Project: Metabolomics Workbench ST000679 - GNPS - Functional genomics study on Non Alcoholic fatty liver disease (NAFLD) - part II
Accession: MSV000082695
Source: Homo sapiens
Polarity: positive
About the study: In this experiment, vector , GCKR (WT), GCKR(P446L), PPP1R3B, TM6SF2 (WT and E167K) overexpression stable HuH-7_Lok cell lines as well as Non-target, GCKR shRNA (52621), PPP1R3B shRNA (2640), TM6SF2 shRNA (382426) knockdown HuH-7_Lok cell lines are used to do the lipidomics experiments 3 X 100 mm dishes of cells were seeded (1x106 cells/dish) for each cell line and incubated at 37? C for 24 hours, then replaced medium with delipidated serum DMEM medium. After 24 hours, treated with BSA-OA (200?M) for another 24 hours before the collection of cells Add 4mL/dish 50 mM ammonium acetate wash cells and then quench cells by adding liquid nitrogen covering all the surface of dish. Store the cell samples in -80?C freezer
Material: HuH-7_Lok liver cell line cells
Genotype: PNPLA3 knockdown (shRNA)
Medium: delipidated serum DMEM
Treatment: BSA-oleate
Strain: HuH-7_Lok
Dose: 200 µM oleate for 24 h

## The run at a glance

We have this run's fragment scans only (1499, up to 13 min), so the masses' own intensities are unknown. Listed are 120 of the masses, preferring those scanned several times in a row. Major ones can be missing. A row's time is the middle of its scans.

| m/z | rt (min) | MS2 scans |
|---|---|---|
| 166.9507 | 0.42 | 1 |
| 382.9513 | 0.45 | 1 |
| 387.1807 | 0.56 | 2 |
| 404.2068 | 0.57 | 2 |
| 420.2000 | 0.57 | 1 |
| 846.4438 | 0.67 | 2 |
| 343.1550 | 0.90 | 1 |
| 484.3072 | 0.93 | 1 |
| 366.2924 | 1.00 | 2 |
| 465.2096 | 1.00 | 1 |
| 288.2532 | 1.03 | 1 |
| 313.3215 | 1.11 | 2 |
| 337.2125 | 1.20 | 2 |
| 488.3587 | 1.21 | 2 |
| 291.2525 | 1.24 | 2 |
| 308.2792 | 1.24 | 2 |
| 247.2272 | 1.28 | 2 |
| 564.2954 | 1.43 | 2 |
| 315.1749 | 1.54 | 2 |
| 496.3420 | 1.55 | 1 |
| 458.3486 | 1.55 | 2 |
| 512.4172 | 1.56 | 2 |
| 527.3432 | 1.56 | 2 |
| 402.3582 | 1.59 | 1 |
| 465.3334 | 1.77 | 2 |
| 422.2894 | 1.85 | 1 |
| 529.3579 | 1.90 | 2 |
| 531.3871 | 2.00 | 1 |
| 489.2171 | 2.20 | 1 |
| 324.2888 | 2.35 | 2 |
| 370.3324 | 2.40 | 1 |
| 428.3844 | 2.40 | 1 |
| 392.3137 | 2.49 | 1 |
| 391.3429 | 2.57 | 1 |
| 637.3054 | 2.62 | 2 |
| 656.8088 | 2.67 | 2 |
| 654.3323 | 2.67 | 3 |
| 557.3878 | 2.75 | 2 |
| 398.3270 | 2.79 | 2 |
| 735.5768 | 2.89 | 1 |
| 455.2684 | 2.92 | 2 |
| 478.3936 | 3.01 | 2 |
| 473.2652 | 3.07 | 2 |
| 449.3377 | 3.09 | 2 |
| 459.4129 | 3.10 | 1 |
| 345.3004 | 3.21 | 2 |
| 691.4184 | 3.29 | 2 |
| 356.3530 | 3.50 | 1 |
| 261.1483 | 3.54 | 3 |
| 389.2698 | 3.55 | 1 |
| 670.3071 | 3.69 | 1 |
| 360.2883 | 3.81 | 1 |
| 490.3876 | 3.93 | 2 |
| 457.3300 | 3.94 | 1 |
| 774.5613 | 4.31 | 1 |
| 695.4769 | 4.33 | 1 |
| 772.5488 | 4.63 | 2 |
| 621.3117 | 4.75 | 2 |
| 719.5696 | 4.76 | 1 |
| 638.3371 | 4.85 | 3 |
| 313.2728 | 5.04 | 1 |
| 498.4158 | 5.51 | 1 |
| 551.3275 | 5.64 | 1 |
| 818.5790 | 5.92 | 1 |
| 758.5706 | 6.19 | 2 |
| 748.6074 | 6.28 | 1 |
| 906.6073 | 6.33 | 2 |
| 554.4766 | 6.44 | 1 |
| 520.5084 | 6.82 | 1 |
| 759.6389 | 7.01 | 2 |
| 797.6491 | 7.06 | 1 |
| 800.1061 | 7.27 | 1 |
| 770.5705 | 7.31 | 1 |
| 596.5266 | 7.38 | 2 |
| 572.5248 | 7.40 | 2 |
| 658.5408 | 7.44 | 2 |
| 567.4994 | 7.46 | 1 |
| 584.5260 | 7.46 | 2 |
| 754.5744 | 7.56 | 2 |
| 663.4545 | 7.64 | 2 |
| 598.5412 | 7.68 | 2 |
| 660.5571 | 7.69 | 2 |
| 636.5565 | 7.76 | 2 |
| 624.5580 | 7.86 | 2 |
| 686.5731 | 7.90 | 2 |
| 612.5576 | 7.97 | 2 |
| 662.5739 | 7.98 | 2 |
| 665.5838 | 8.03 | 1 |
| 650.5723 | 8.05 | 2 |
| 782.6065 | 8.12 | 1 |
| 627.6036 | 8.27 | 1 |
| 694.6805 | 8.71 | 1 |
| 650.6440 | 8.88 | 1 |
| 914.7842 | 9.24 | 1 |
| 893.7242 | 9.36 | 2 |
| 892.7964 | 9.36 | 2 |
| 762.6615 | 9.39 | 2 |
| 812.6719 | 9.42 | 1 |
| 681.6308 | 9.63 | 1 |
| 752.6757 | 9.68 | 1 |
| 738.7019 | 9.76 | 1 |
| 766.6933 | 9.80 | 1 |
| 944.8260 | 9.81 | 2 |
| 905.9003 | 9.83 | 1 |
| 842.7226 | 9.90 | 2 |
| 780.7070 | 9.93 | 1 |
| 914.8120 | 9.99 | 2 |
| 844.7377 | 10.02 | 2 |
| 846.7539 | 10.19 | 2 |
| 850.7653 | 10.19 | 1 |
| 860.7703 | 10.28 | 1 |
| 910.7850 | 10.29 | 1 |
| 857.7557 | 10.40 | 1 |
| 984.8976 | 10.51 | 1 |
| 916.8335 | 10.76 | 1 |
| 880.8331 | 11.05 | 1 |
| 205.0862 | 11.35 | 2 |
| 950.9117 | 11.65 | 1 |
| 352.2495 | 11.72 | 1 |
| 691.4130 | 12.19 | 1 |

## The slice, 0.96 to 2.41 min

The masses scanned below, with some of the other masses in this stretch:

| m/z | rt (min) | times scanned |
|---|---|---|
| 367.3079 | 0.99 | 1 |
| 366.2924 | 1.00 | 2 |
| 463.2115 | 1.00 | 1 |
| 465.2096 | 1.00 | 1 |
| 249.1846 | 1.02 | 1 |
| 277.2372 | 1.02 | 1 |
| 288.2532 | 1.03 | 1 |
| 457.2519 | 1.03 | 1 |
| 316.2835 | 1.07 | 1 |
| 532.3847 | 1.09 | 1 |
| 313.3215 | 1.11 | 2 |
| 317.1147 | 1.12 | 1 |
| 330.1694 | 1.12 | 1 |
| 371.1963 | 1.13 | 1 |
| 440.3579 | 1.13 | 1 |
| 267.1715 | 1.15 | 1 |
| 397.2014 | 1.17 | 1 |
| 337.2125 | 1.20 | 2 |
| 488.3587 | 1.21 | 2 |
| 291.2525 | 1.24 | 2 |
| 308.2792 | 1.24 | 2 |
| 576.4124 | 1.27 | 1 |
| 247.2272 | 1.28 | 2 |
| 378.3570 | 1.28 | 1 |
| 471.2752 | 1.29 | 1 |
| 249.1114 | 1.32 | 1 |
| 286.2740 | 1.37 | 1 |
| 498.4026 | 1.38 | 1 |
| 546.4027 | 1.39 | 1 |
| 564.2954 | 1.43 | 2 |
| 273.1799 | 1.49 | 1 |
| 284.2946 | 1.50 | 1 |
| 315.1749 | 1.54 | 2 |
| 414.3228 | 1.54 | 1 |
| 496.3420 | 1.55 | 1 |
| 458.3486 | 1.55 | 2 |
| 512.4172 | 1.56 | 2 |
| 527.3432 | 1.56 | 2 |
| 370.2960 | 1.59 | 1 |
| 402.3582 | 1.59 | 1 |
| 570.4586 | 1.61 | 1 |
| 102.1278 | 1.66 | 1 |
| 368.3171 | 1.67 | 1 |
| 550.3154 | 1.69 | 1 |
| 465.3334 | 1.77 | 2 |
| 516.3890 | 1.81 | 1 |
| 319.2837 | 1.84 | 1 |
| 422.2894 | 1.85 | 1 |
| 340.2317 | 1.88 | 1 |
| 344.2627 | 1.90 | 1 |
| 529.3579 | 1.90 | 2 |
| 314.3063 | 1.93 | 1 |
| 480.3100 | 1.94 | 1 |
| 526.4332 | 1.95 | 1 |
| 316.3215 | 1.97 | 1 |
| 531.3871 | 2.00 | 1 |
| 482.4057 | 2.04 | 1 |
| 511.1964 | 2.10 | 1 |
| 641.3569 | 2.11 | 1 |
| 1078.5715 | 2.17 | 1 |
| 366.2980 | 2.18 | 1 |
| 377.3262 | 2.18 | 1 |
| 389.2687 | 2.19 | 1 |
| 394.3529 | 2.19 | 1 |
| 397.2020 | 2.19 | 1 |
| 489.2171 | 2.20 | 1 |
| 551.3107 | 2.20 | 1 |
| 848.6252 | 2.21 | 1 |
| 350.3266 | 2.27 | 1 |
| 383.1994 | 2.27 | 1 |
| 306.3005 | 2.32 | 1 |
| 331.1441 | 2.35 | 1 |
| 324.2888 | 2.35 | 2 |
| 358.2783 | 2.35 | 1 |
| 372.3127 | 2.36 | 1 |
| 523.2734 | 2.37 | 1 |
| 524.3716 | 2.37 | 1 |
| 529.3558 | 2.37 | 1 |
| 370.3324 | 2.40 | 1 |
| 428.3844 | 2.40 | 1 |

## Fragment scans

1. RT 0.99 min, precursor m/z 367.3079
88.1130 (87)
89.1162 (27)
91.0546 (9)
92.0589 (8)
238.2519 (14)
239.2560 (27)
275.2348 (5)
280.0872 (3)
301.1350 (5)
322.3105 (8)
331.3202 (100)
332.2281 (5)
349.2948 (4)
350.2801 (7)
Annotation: Small ions: 91.0546 C7H7+, 88.1130 C5H14N+. No confident formula. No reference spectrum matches.

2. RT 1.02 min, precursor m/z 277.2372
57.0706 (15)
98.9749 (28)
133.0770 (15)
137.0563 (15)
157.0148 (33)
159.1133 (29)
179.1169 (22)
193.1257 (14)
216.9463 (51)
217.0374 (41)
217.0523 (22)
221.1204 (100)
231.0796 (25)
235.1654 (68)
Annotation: Small ions: 57.0706 C4H9+. No confident formula. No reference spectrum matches.

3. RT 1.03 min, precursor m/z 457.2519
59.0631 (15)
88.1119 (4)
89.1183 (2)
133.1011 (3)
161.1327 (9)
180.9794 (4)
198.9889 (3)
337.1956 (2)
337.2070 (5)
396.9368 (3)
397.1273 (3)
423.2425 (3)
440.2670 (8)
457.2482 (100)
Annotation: Small ions: 161.1327 C12H17+, 133.1011 C10H13+, 88.1119 C5H14N+. No confident formula. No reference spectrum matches.

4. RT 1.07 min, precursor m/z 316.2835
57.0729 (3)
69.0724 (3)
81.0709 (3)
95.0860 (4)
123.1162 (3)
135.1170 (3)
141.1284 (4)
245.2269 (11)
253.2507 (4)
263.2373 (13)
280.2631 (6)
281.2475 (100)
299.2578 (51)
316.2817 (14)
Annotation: Composition C18H38NO3+; not identified further. Class: Fatty Acyls.
Assigned peaks:
- 316.2817 C18H38NO3+ (precursor)
- 299.2578 C18H35O3+
- 281.2475 C18H33O2+
- 280.2631 C18H34NO+
- 263.2373 C18H31O+
- 245.2269 C18H29+

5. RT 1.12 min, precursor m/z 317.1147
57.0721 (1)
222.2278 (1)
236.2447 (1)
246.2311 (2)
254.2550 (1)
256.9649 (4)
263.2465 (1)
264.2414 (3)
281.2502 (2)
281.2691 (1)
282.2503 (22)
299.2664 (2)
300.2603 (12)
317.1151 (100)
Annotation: Tentative composition C14H22O6P+. Possibly formed in the source.

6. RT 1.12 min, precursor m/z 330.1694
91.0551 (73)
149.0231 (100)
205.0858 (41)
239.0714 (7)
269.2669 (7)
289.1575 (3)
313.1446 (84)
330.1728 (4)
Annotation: Benzyl butyl phthalate, CCCCOC(=O)c1ccccc1C(=O)OCc1ccccc1 or a close isomer (C19H20O4, [M+NH4]+). Class: Benzene and substituted derivatives.
Assigned peaks:
- 330.1728 C19H24NO4+ (precursor)
- 313.1446 C19H21O4+
- 205.0858 C12H13O3+
- 149.0231 C8H5O3+
- 91.0551 C7H7+

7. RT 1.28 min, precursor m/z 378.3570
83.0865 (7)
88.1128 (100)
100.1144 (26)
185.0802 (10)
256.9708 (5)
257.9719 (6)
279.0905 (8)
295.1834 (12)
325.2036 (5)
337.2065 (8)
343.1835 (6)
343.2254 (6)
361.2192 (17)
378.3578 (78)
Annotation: Small ions: 88.1128 C5H14N+, 83.0865 C6H11+. No confident formula. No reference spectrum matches.

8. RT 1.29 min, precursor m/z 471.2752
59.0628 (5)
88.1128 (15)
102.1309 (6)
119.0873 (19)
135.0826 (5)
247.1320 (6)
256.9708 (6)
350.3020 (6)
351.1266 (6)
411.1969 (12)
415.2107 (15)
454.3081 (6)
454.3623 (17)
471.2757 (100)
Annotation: Precursor loses C4H8 to 415.2107. Small ions: 88.1128 C5H14N+. No confident formula. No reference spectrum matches.

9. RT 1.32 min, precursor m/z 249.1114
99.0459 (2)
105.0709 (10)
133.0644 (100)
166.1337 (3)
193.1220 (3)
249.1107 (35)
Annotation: Composition C14H17O4+; not identified further.
Assigned peaks:
- 249.1107 C14H17O4+ (precursor)
- 133.0644 C9H9O+
- 105.0709 C8H9+

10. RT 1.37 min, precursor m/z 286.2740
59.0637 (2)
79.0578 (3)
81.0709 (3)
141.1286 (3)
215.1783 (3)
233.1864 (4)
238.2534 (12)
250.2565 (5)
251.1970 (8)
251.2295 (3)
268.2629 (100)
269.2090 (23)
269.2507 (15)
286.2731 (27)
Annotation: Likely formula C17H35NO2 ([M+H]+, ion C17H36NO2+).
Assigned peaks:
- 286.2731 C17H36NO2+ (precursor)
- 268.2629 C17H34NO+
- 238.2534 C16H32N+

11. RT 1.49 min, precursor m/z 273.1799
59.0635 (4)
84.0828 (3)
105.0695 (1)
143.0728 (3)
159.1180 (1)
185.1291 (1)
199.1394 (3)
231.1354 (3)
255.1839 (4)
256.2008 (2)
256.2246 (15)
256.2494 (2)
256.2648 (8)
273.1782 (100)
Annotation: No confident formula. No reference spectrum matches.

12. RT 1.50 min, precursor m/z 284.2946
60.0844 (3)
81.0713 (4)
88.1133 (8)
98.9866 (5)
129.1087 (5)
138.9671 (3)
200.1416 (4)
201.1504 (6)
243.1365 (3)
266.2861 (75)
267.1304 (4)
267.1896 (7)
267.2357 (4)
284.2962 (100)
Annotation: Likely formula C18H37NO ([M+H]+, ion C18H38NO+).
Assigned peaks:
- 284.2962 C18H38NO+ (precursor)
- 266.2861 C18H36N+

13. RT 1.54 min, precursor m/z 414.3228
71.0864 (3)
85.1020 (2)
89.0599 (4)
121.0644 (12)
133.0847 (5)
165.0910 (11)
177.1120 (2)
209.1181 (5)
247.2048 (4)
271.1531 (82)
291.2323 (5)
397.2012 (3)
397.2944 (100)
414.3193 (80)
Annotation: Likely formula C23H40O5 ([M+NH4]+, ion C23H44NO5+).
Assigned peaks:
- 414.3193 C23H44NO5+ (precursor)
- 397.2944 C23H41O5+
- 271.1531 C14H23O5+
- 209.1181 C12H17O3+
- 165.0910 C10H13O2+
- 121.0644 C8H9O+

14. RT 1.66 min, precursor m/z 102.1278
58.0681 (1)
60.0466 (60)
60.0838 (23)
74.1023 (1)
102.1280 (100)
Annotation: Tentative composition C6H16N+.

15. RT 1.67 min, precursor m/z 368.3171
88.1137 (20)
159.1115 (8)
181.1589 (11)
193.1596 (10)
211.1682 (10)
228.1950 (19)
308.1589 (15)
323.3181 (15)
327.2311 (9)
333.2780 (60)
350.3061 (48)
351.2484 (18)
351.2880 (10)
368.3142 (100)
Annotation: Composition C22H42NO3+; not identified further.
Assigned peaks:
- 368.3142 C22H42NO3+ (precursor)
- 351.2880 C22H39O3+
- 350.3061 C22H40NO2+
- 333.2780 C22H37O2+
- 228.1950 C13H26NO2+
- 211.1682 C13H23O2+
- 193.1596 C13H21O+
- 181.1589 C12H21O+

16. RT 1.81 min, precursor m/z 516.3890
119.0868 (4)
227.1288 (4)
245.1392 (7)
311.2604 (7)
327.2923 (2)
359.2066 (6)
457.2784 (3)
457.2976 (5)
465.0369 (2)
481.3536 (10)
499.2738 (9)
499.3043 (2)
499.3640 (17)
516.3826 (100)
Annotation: Precursor loses NH3 to 499.3640, H2O + NH3 to 481.3536. Small ions: 119.0868 C9H11+. No confident formula. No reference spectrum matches.

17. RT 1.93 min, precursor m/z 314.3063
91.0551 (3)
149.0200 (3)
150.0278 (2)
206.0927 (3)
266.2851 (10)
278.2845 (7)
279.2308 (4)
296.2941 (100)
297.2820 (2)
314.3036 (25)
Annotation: Likely formula C19H39NO2 ([M+H]+, ion C19H40NO2+).
Assigned peaks:
- 314.3036 C19H40NO2+ (precursor)
- 296.2941 C19H38NO+
- 278.2845 C19H36N+
- 266.2851 C18H36N+

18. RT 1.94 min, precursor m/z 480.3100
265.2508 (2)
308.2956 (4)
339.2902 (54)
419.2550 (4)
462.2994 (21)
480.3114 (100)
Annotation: lysophosphatidylethanolamine; LPE 18:1; C23H46NO7P; [M+H]+.
Assigned peaks:
- 480.3114 C23H47NO7P+ (precursor)
- 462.2994 C23H45NO6P+
- 419.2550 C21H40O6P+
- 339.2902 C21H39O3+
- 308.2956 C20H38NO+

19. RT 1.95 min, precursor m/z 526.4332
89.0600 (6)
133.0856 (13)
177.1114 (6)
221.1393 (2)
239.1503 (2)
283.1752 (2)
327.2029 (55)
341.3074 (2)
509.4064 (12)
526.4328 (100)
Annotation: Likely formula C27H56O8 ([M+NH4]+, ion C27H60NO8+). Class: Organooxygen compounds.
Assigned peaks:
- 526.4328 C27H60NO8+ (precursor)
- 509.4064 C27H57O8+
- 327.2029 C14H31O8+

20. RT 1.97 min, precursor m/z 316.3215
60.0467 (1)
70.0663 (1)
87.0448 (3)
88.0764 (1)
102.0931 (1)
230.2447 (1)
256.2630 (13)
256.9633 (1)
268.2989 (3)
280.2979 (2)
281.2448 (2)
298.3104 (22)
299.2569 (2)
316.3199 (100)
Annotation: Likely formula C19H41NO2 ([M+H]+, ion C19H42NO2+).
Assigned peaks:
- 316.3199 C19H42NO2+ (precursor)
- 298.3104 C19H40NO+
- 268.2989 C18H38N+
- 256.2630 C16H34NO+
- 88.0764 C4H10NO+
- 87.0448 C4H7O2+

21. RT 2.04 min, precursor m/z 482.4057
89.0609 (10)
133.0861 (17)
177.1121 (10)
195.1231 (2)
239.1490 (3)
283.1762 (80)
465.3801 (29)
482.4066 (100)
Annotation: Likely formula C25H52O7 ([M+NH4]+, ion C25H56NO7+). Class: Organooxygen compounds.
Possible structures for C25H52O7 [M+NH4]+ (probability):
- CCCCCCCCCCCCCOCCOCCOCCOCCOCCOCCO, p=22%
- CCCCCCCCCCCC(C)OCCOCCOCCOCCOCCOCCO (in silico), p=10%
- something else, p=68%
Assigned peaks:
- 482.4066 C25H56NO7+ (precursor)
- 465.3801 C25H53O7+
- 283.1762 C12H27O7+

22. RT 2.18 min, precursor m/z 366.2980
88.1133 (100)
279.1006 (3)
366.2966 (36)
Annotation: Composition C20H41NNaO3+; not identified further. This ion alone may not settle the call.

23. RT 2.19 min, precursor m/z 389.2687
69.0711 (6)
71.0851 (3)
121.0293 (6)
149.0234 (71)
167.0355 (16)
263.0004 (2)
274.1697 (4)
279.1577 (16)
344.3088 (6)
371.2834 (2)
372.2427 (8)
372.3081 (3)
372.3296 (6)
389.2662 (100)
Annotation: Likely formula C24H36O4 ([M+H]+, ion C24H37O4+). Class: Benzene and substituted derivatives.
Possible structures for C24H36O4 [M+H]+ (probability):
- 4-O-(2-cyclohexylethyl) 1-O-octyl benzene-1,4-dicarboxylate, CCCCCCCCOC(=O)c1ccc(C(=O)OCCC2CCCCC2)cc1, p=10%
- 2-hexadec-15-enoxycarbonylbenzoic acid, C=CCCCCCCCCCCCCCCOC(=O)c1ccccc1C(=O)O, p=9%
- 2-O-(2-ethylcyclohexyl) 1-O-octyl benzene-1,2-dicarboxylate, CCCCCCCCOC(=O)c1ccccc1C(=O)OC1CCCCC1CC, p=8%
- 2-O-(2-cyclohexylethyl) 1-O-octyl benzene-1,2-dicarboxylate, CCCCCCCCOC(=O)c1ccccc1C(=O)OCCC1CCCCC1, p=3%
- something else, p=70%
Assigned peaks:
- 389.2662 C24H37O4+ (precursor)
- 279.1577 C16H23O4+
- 149.0234 C8H5O3+
- 121.0293 C7H5O2+
- 71.0851 C5H11+
- 69.0711 C5H9+

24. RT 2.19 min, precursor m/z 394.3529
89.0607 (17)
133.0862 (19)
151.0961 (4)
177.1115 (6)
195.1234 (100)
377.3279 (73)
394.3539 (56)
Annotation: Likely formula C21H44O5 ([M+NH4]+, ion C21H48NO5+). Class: Organooxygen compounds.
Possible structures for C21H44O5 [M+NH4]+ (probability):
- 2-[2-[2-(2-tridecoxyethoxy)ethoxy]ethoxy]ethanol, CCCCCCCCCCCCCOCCOCCOCCOCCO, p=26%
- 2-[2-[2-[2-(11-methyldodecoxy)ethoxy]ethoxy]ethoxy]ethanol, CC(C)CCCCCCCCCCOCCOCCOCCOCCO, p=3%
- something else, p=71%
Assigned peaks:
- 394.3539 C21H48NO5+ (precursor)
- 377.3279 C21H45O5+
- 195.1234 C8H19O5+

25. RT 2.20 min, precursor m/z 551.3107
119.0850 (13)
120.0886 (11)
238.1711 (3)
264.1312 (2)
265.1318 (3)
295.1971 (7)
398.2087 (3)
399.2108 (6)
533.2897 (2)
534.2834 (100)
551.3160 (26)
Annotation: Precursor loses NH3 to 534.2834. Small ions: 119.0850 C9H11+. No confident formula. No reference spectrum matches.

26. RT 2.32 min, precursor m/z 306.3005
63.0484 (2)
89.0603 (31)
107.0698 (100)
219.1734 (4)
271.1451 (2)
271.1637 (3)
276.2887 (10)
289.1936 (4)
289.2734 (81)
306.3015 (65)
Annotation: Likely formula C17H36O3 ([M+NH4]+, ion C17H40NO3+). Class: Organooxygen compounds.
Possible structures for C17H36O3 [M+NH4]+ (probability):
- 2-(2-tridecoxyethoxy)ethanol, CCCCCCCCCCCCCOCCOCCO, p=44%
- 2-[2-(11-methyldodecoxy)ethoxy]ethanol, CC(C)CCCCCCCCCCOCCOCCO, p=3%
- something else, p=53%
Assigned peaks:
- 306.3015 C17H40NO3+ (precursor)
- 289.2734 C17H37O3+
- 107.0698 C4H11O3+

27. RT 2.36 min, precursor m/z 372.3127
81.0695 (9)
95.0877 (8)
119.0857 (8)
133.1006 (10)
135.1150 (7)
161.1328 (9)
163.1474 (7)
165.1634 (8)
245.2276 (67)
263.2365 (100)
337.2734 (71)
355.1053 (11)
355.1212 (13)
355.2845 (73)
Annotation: Lipid MG 18:2 (C21H38O4, [M+NH4]+); chains and positions are not fixed.
Assigned peaks:
- 355.2845 C21H39O4+
- 337.2734 C21H37O3+
- 263.2365 C18H31O+
- 245.2276 C18H29+
- 165.1634 C12H21+
- 163.1474 C12H19+
- 161.1328 C12H17+
- 133.1006 C10H13+
- 119.0857 C9H11+
- 81.0695 C6H9+

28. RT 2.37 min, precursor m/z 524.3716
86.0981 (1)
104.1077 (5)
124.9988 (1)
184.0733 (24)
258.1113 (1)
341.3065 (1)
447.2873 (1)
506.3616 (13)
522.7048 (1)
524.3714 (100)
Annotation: lysophosphatidylcholine; LPC 18:0; C26H54NO7P; [M+H]+.
Assigned peaks:
- 524.3714 C26H55NO7P+ (precursor)
- 506.3616 C26H53NO6P+
- 341.3065 C21H41O3+
- 184.0733 C5H15NO4P+
- 104.1077 C5H14NO+

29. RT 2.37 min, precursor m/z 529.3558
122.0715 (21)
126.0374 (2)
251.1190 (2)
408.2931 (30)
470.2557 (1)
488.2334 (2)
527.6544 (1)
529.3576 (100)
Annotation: Likely formula C30H49N4O2S ([M]+, ion C30H49N4O2S+). Class: Diazines.
Possible structures for C30H49N4O2S [M]+ (probability):
- CCCCCCCCC=CCCCCCCCC(=O)OCCc1sc[n+](Cc2cnc(C)nc2N)c1C (in silico), p=14%
- something else, p=86%
Assigned peaks:
- 529.3576 C30H49N4O2S+ (precursor)
- 408.2931 C24H42NO2S+
- 251.1190 C16H15N2O+
- 126.0374 C6H8NS+
- 122.0715 C6H8N3+

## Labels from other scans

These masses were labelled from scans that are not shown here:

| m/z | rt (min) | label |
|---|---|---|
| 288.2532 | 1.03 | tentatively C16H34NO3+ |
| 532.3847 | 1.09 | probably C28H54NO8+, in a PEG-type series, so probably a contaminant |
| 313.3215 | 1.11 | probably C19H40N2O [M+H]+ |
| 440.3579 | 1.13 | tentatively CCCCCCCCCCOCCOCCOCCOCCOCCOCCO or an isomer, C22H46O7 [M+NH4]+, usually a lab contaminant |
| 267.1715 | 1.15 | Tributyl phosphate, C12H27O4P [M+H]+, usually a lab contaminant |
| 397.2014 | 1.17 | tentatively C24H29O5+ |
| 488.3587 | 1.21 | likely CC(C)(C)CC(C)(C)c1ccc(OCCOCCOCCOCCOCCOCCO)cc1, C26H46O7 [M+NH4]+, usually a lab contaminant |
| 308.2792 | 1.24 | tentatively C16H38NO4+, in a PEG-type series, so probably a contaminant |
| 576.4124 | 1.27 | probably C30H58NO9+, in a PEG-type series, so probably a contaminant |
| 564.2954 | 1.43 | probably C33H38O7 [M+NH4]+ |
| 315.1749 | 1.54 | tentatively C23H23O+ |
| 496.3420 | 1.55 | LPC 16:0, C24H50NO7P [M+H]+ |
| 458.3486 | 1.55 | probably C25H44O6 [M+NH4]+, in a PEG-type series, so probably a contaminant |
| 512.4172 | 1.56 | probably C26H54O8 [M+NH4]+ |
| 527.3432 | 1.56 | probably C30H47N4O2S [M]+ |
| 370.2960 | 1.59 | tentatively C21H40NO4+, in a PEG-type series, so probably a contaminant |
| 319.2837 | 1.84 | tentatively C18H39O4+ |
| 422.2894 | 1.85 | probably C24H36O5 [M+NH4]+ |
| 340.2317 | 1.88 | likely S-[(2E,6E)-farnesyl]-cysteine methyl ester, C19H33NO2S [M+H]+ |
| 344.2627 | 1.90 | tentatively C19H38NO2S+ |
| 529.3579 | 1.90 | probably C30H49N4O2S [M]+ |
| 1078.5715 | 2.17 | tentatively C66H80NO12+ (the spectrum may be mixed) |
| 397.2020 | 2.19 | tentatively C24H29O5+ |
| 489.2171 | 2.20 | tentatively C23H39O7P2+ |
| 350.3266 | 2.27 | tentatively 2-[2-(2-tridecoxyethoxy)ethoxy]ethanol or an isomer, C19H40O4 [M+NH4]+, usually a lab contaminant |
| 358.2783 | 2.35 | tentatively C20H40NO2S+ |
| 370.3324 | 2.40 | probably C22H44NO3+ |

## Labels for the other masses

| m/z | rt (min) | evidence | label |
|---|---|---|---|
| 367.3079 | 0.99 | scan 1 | unknown |
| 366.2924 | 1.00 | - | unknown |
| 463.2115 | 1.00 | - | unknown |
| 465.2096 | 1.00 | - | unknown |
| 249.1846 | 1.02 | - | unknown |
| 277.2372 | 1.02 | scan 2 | unknown |
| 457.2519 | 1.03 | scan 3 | unknown |
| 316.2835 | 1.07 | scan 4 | C18H38NO3+ |
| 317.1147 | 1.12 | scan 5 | tentatively C14H22O6P+ |
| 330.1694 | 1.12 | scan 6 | Benzyl butyl phthalate or an isomer, C19H20O4 [M+NH4]+, usually a lab contaminant |
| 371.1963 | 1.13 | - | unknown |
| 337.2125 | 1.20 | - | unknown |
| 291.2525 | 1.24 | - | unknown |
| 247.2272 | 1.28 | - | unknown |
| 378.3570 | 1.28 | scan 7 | unknown |
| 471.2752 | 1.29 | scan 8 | unknown |
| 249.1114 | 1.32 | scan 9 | C14H17O4+ |
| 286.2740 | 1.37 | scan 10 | probably C17H35NO2 [M+H]+ |
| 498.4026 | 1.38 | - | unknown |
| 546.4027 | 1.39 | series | likely a PEG-type polymer or detergent, in a series 44.026 Da apart in neutral mass |
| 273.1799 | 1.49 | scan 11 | unknown |
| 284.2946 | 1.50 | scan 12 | probably C18H37NO [M+H]+ |
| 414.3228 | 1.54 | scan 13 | probably C23H40O5 [M+NH4]+, in a PEG-type series, so probably a contaminant |
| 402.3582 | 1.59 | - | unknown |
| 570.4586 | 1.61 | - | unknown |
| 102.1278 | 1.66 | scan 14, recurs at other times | tentatively C6H16N+ (perhaps background, or a peak's tail) |
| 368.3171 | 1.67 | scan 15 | C22H42NO3+ |
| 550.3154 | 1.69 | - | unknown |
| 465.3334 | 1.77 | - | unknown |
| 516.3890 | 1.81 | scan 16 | unknown |
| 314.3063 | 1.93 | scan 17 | probably C19H39NO2 [M+H]+ |
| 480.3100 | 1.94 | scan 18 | LPE 18:1, C23H46NO7P [M+H]+ |
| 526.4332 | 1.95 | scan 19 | probably C27H56O8 [M+NH4]+ |
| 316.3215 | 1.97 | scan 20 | probably C19H41NO2 [M+H]+ |
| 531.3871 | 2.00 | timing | probably [M+Na]+ of the molecule that gives 526.4332 (C27H56O8) |
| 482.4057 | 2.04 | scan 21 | probably C25H52O7 [M+NH4]+ |
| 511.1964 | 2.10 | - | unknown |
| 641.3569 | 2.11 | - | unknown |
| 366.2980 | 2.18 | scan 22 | probably C20H41NNaO3+ |
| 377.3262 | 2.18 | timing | probably [M+H]+ of the molecule that gives 394.3529 (C21H44O5) |
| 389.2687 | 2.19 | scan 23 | probably C24H36O4 [M+H]+ |
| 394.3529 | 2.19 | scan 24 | probably C21H44O5 [M+NH4]+ |
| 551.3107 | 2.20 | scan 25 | unknown |
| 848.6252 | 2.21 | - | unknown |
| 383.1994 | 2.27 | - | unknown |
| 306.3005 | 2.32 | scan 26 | probably C17H36O3 [M+NH4]+ |
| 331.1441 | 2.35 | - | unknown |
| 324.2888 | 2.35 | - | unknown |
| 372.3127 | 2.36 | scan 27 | MG 18:2, C21H38O4 [M+NH4]+ |
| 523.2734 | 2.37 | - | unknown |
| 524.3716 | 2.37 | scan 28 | LPC 18:0, C26H54NO7P [M+H]+ |
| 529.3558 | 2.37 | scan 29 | probably C30H49N4O2S [M]+ |
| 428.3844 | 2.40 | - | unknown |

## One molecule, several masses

- At 1.95 min, 2 masses probably come from one molecule, C27H56O8: 526.4332 [M+NH4]+ and 531.3871 [M+Na]+.
- At 2.19 min, 2 masses probably come from one molecule, C21H44O5: 394.3529 [M+NH4]+ and 377.3262 [M+H]+.